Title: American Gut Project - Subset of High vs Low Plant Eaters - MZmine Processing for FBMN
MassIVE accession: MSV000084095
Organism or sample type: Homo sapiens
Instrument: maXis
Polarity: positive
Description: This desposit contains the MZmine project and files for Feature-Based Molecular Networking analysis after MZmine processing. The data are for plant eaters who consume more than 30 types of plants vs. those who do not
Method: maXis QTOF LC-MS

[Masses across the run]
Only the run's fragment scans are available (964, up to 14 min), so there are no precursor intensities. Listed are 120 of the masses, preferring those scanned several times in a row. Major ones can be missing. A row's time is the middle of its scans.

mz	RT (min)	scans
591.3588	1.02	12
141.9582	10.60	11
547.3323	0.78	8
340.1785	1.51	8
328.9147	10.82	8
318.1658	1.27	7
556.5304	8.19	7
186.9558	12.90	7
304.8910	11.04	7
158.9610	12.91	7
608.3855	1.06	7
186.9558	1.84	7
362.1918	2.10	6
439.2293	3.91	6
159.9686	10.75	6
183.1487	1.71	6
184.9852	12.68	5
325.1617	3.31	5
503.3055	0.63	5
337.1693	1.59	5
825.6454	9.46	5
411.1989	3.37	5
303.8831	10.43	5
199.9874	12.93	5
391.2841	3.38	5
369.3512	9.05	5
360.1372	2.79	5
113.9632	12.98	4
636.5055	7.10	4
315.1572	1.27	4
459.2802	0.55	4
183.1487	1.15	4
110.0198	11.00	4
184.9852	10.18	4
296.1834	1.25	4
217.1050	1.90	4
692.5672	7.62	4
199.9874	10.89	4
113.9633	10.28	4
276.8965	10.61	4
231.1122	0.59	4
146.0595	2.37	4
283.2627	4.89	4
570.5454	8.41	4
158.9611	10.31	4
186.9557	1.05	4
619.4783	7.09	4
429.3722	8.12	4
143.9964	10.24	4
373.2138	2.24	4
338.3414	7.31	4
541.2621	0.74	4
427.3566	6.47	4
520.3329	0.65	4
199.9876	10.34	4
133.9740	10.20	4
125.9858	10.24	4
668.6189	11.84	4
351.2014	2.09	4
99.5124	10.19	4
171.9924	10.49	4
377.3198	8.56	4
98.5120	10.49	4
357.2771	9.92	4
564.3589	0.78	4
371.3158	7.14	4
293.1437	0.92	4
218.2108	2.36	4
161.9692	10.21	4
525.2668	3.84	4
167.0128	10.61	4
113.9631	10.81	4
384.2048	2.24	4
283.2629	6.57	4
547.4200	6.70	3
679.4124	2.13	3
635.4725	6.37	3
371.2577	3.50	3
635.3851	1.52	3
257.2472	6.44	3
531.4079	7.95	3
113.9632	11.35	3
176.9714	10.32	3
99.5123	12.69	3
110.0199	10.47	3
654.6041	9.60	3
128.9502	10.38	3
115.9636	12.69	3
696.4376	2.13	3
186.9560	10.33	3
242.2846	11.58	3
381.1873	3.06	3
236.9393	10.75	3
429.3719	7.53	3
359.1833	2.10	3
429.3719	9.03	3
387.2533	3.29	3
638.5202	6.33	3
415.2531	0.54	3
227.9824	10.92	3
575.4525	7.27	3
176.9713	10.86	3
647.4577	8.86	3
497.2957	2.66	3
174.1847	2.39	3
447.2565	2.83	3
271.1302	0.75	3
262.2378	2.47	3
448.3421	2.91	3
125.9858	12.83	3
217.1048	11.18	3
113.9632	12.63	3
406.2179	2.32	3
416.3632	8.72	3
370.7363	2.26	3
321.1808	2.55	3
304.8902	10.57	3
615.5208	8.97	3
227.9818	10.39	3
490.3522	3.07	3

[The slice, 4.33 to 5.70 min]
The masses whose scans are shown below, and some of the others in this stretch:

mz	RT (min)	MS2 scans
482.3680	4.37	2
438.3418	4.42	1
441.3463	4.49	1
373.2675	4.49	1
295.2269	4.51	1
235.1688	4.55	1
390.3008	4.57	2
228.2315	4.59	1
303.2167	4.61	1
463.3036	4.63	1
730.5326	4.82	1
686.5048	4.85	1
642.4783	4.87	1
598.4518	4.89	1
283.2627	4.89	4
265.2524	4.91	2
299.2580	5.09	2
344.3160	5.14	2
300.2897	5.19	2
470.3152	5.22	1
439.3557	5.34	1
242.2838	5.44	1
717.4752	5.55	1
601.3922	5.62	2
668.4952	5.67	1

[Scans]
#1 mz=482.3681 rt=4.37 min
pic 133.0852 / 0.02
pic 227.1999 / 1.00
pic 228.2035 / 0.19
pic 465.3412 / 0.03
[M+NH4]+ of C24H48O8; probably CCCCCCCCCCCC(=O)OCCOCCOCCOCCOCCOCCO or a near isomer. Class: Fatty Acyls.
Peaks: 227.1999 C14H27O2+

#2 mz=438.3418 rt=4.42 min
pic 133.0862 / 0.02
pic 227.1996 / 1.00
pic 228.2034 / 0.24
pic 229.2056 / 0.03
[M+NH4]+ of C22H44O7; probably CCCCCCCCCCCC(=O)OCCOCCOCCOCCOCCO or a near isomer. Class: Fatty Acyls.
Peaks: 227.1996 C14H27O2+

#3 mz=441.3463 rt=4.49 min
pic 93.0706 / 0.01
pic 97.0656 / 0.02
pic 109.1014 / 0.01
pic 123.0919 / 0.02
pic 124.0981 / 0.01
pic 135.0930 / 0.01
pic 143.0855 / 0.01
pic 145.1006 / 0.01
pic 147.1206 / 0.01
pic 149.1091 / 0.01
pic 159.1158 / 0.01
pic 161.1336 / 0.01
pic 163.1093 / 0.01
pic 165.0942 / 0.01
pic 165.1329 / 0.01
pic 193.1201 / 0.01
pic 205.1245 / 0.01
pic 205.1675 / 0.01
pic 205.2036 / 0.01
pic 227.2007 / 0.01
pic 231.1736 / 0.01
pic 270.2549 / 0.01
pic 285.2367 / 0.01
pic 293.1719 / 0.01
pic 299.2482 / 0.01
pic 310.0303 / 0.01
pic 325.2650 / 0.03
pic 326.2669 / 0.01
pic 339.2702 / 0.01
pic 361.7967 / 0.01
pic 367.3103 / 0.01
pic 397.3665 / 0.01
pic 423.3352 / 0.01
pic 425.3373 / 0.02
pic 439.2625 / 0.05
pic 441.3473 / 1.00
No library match. No formula scored well. Losses from the precursor: H2O to 423.3352. Low-mass fragments fit 159.1158 C12H15+, 145.1006 C11H13+, 143.0855 C11H11+, 123.0919 C7H11N2+, 109.1014 C8H13+, 93.0706 C7H9+.

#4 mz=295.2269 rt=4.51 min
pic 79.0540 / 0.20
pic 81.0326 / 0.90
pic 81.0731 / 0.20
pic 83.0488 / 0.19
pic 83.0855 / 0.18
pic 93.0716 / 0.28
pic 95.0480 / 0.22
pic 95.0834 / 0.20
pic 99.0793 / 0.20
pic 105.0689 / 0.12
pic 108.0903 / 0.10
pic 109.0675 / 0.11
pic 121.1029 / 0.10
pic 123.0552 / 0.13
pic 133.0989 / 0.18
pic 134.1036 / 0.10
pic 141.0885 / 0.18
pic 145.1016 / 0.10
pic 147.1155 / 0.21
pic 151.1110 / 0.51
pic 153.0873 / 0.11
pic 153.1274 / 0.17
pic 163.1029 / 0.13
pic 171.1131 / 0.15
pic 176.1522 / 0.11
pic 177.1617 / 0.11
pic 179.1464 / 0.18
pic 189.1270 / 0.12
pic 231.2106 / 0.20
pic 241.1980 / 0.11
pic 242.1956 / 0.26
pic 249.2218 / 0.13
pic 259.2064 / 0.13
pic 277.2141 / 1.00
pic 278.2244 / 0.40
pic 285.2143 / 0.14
Ion formula C18H31O3+; adduct and structure open.
Peaks: 79.0540 C6H7+ | 81.0326 C5H5O+ | 83.0488 C5H7O+ | 83.0855 C6H11+ | 95.0480 C6H7O+ | 99.0793 C6H11O+ | 105.0689 C8H9+ | 145.1016 C11H13+ | 147.1155 C11H15+ | 151.1110 C10H15O+ | 153.1274 C10H17O+ | 231.2106 C17H27+ | 249.2218 C17H29O+ | 259.2064 C18H27O+ | 277.2141 C18H29O2+ | 278.2244 C18H30O2+•

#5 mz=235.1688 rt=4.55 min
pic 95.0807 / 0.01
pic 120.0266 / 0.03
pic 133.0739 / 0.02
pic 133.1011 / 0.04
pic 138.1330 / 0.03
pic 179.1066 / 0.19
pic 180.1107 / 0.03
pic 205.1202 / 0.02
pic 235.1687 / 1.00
C15H23O2+; most likely C15H22O2 as [M+H]+. No structure assigned.
Peaks: 133.1011 C10H13+ | 179.1066 C11H15O2+ | 205.1202 C13H17O2+ | 235.1687 C15H23O2+ precursor
Ranked candidates for C15H22O2 [M+H]+: 3,5-Ditert-butyl-4-hydroxybenzaldehyde, CC(C)(C)c1cc(C=O)cc(C(C)(C)C)c1O: 31% | 3,5-Di-tert-butylsalicylaldehyde, CC(C)(C)c1cc(C=O)c(O)c(C(C)(C)C)c1: 8% | none of these: 61%

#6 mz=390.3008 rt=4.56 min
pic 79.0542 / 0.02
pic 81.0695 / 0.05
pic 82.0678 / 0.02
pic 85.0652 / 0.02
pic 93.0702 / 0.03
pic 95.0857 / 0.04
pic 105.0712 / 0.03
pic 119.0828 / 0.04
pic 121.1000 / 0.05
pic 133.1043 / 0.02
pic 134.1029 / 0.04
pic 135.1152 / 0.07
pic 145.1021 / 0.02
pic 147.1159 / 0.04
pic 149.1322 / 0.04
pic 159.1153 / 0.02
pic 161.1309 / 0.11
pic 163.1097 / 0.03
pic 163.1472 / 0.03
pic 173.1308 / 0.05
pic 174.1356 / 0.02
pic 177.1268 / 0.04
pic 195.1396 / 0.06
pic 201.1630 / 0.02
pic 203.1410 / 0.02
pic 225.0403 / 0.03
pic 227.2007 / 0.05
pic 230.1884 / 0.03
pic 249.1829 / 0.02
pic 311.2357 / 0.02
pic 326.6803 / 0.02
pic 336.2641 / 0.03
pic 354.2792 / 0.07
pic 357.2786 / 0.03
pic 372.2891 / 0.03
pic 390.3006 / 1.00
Tentative composition C24H40NO3+.
Peaks: 79.0542 C6H7+ | 81.0695 C6H9+ | 85.0652 C5H9O+ | 93.0702 C7H9+ | 95.0857 C7H11+ | 121.1000 C9H13+ | 147.1159 C11H15+ | 149.1322 C11H17+ | 159.1153 C12H15+ | 161.1309 C12H17+ | 163.1472 C12H19+ | 173.1308 C13H17+ | 177.1268 C12H17O+ | 201.1630 C15H21+ | 227.2007 C14H27O2+ | 230.1884 C16H24N+ | 249.1829 C16H25O2+ | 311.2357 C22H31O+ | 336.2641 C21H36O3+• | 354.2792 C24H36NO+ | 372.2891 C24H38NO2+ | 390.3006 C24H40NO3+ precursor

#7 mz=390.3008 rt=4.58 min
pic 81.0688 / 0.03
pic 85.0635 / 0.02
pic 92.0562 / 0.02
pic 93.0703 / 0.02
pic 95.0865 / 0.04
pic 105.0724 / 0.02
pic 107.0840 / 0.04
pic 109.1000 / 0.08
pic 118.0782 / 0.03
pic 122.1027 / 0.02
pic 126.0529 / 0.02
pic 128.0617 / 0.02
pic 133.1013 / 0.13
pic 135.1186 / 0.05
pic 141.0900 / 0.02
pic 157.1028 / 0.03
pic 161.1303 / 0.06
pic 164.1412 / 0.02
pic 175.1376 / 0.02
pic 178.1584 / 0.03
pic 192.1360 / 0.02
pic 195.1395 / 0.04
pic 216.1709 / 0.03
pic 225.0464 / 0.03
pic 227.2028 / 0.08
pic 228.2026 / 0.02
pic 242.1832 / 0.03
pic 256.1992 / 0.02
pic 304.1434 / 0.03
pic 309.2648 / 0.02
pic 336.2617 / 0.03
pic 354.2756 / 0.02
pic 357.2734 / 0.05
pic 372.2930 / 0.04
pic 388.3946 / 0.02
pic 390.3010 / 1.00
Tentative composition C24H40NO3+.

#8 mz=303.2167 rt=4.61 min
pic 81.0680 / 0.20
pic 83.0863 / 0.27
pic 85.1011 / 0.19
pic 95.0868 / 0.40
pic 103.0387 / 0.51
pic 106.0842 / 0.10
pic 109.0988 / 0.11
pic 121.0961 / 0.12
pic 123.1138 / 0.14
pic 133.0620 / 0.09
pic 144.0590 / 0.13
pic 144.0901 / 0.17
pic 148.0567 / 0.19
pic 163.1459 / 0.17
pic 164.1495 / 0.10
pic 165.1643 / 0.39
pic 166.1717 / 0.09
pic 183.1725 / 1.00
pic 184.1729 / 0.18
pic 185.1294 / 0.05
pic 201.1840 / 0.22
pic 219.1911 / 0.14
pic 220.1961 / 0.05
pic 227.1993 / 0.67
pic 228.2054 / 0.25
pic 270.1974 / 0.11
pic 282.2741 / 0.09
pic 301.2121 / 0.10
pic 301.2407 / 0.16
Tentative composition C16H31O5+. The call may need more than this one scan.
Peaks: 83.0863 C6H11+ | 85.1011 C6H13+ | 103.0387 C4H7O3+ | 165.1643 C12H21+ | 183.1725 C12H23O+ | 201.1840 C12H25O2+ | 227.1993 C14H27O2+
Ranked candidates for C16H30O5 [M+H]+: 2-(2-dodecanoyloxyethoxy)acetic acid, CCCCCCCCCCCC(=O)OCCOCC(=O)O: 10% | none of these: 90%

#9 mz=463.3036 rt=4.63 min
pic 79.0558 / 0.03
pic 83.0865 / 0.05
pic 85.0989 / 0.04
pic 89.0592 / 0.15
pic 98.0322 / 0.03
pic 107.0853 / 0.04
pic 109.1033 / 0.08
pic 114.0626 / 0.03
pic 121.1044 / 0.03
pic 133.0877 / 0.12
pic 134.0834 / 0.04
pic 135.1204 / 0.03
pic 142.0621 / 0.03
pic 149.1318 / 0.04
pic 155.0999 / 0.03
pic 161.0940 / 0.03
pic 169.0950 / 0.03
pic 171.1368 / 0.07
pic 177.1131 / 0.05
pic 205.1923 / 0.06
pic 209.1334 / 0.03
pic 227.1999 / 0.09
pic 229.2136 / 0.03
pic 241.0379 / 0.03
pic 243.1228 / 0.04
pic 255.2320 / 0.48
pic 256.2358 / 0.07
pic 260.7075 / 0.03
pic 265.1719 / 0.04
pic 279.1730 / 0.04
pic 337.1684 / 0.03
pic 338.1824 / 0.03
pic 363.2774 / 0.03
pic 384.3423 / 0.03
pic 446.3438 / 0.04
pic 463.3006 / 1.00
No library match. No formula scored well. Low-mass fragments fit 149.1318 C11H17+, 107.0853 C8H11+, 89.0592 C4H9O2+.

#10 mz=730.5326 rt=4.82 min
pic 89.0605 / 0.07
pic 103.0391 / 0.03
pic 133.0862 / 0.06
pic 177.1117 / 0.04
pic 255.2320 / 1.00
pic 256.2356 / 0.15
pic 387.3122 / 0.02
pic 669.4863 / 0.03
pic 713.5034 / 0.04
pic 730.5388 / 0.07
[M+NH4]+ of C36H72O13; probably CCCCCCCCCCCCCC(=O)OCCOCCOCCOCCOCCOCCOCCOCCOCCOCCOCCO or a near isomer. Class: Fatty Acyls.
Peaks: 133.0862 C6H13O3+ | 255.2320 C16H31O2+ | 713.5034 C36H73O13+

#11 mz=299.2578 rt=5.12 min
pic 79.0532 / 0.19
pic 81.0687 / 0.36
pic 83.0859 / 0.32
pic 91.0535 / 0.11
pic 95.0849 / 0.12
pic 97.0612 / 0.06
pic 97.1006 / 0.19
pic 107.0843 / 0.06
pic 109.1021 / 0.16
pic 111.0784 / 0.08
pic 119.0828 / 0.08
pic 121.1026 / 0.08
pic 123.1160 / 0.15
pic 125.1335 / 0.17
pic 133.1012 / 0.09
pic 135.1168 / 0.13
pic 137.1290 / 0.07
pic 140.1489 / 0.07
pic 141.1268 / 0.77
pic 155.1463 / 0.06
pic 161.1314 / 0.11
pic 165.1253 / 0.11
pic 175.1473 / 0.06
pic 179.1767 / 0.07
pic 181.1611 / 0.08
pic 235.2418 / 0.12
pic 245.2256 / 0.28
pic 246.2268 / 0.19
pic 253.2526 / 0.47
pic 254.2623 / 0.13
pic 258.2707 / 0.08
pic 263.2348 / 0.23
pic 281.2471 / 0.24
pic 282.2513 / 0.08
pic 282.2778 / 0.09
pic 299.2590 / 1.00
Ion formula C18H35O3+; adduct and structure open.
Peaks: 79.0532 C6H7+ | 81.0687 C6H9+ | 83.0859 C6H11+ | 91.0535 C7H7+ | 95.0849 C7H11+ | 97.1006 C7H13+ | 107.0843 C8H11+ | 123.1160 C9H15+ | 133.1012 C10H13+ | 135.1168 C10H15+ | 141.1268 C9H17O+ | 161.1314 C12H17+ | 235.2418 C17H31+ | 245.2256 C18H29+ | 253.2526 C17H33O+ | 263.2348 C18H31O+ | 281.2471 C18H33O2+ | 299.2590 C18H35O3+ precursor

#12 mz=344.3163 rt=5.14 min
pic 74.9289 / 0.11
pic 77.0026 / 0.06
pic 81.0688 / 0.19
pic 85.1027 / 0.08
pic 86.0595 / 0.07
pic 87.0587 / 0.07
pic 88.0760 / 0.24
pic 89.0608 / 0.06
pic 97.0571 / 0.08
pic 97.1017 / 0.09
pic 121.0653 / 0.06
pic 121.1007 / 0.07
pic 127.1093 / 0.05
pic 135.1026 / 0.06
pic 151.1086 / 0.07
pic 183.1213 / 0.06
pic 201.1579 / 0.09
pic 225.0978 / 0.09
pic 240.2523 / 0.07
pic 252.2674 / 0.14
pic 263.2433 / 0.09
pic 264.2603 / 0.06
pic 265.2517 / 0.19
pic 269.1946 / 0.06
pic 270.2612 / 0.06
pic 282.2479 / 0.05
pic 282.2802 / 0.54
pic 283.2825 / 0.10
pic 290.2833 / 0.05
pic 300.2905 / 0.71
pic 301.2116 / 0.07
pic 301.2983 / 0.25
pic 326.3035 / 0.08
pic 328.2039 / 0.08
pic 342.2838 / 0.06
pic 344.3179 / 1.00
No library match. No formula scored well. Losses from the precursor: H2O to 326.3035. Low-mass fragments fit 121.1007 C9H13+, 121.0653 C8H9O+, 97.1017 C7H13+, 88.0760 C4H10NO+, 86.0595 C4H8NO+.

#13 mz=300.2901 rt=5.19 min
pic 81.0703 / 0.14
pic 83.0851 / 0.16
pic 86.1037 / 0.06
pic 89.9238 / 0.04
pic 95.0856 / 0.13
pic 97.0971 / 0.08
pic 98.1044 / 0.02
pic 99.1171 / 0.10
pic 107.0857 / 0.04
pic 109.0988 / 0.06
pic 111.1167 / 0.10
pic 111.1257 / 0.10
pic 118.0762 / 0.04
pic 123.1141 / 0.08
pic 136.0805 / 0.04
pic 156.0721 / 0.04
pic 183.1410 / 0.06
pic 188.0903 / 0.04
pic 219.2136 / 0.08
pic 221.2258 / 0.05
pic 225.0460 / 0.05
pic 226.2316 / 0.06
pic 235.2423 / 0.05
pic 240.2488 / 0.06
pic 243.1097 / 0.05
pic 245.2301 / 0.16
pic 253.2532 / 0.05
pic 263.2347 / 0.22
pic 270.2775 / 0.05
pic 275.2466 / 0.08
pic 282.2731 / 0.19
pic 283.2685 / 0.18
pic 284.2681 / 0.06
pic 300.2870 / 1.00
Ion formula C18H38NO2+; adduct and structure open. May be an in-source fragment.

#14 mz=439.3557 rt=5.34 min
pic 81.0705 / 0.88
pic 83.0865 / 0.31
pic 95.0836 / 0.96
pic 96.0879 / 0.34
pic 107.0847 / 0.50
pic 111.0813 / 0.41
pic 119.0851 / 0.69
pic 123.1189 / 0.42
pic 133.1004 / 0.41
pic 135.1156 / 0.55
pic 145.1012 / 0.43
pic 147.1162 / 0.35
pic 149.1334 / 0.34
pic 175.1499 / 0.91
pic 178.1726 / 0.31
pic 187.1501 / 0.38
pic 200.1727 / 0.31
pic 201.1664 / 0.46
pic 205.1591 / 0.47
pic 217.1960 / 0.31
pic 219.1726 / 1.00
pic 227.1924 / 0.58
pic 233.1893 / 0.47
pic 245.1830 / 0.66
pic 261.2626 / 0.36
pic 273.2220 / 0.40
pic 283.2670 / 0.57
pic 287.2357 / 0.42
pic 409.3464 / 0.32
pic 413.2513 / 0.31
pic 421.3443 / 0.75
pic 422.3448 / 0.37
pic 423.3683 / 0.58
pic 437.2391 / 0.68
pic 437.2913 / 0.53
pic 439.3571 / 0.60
Ion formula C30H47O2+; adduct and structure open.

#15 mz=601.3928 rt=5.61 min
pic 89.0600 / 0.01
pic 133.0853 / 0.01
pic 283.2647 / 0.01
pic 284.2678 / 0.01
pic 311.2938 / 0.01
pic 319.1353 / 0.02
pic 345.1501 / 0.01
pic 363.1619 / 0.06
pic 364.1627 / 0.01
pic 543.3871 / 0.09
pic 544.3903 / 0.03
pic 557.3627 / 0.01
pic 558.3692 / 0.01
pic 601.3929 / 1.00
[M+Na]+ of C30H58O10; probably CCCCCCCCCCCCCCCC(=O)OCCOCCOCCOCCOCCOCCOCC(=O)O or a near isomer.
Peaks: 89.0600 C4H9O2+ | 133.0853 C6H13O3+ | 311.2938 C20H39O2+ | 319.1353 C12H24NaO8+ | 345.1501 C14H26NaO8+ | 557.3627 C28H54NaO9+ | 601.3929 C30H58NaO10+ precursor

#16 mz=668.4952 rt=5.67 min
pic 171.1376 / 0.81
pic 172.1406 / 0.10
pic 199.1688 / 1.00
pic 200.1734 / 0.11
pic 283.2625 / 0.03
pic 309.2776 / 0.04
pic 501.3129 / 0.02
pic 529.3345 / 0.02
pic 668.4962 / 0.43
Tentatively CCCCCCCCCC(=O)OCCOCCOCCOCCOCCOCCOCCOCCOC(=O)CCCCCCC (C34H66O11, [M+NH4]+).
Peaks: 171.1376 C10H19O2+ | 199.1688 C12H23O2+ | 309.2776 C20H37O2+ | 668.4962 C34H70NO11+ precursor
Ranked candidates for C34H66O11 [M+NH4]+: CCCCCCCCCC(=O)OCCOCCOCCOCCOCCOCCOCCOCCOC(=O)CCCCCCC: 51% | CCCCCCCCCC(=O)OCCOCCOCCOCCOCCOCCOCCOCCOC(=O)C(CC)CCCC: 18% | none of these: 31%

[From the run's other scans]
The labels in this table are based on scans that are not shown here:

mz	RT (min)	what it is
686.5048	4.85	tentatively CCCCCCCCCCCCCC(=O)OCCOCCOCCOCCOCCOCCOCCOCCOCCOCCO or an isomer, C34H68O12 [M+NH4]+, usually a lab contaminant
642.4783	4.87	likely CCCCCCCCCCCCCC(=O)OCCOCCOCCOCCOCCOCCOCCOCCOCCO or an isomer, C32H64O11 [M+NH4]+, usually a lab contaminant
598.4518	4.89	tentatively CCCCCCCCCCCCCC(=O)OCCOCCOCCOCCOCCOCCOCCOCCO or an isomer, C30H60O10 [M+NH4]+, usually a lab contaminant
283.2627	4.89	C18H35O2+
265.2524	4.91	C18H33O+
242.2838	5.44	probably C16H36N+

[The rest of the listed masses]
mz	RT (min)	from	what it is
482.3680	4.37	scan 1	likely CCCCCCCCCCCC(=O)OCCOCCOCCOCCOCCOCCO or an isomer, C24H48O8 [M+NH4]+, usually a lab contaminant
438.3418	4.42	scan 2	likely CCCCCCCCCCCC(=O)OCCOCCOCCOCCOCCO or an isomer, C22H44O7 [M+NH4]+, usually a lab contaminant
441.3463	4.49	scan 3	no label
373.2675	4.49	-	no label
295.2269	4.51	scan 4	C18H31O3+
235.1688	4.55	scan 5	probably C15H22O2 [M+H]+
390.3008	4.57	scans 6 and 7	tentatively C24H40NO3+
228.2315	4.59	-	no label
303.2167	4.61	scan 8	tentatively C16H31O5+
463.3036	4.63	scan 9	no label
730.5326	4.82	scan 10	likely CCCCCCCCCCCCCC(=O)OCCOCCOCCOCCOCCOCCOCCOCCOCCOCCOCCO or an isomer, C36H72O13 [M+NH4]+, usually a lab contaminant
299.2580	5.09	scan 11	C18H35O3+
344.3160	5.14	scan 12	no label
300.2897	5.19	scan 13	probably C18H38NO2+
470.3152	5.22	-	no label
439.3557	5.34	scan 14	probably C30H47O2+
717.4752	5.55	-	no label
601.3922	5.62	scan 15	likely CCCCCCCCCCCCCCCC(=O)OCCOCCOCCOCCOCCOCCOCC(=O)O or an isomer, C30H58O10 [M+Na]+, usually a lab contaminant
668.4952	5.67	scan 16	tentatively CCCCCCCCCC(=O)OCCOCCOCCOCCOCCOCCOCCOCCOC(=O)CCCCCCC, C34H66O11 [M+NH4]+, usually a lab contaminant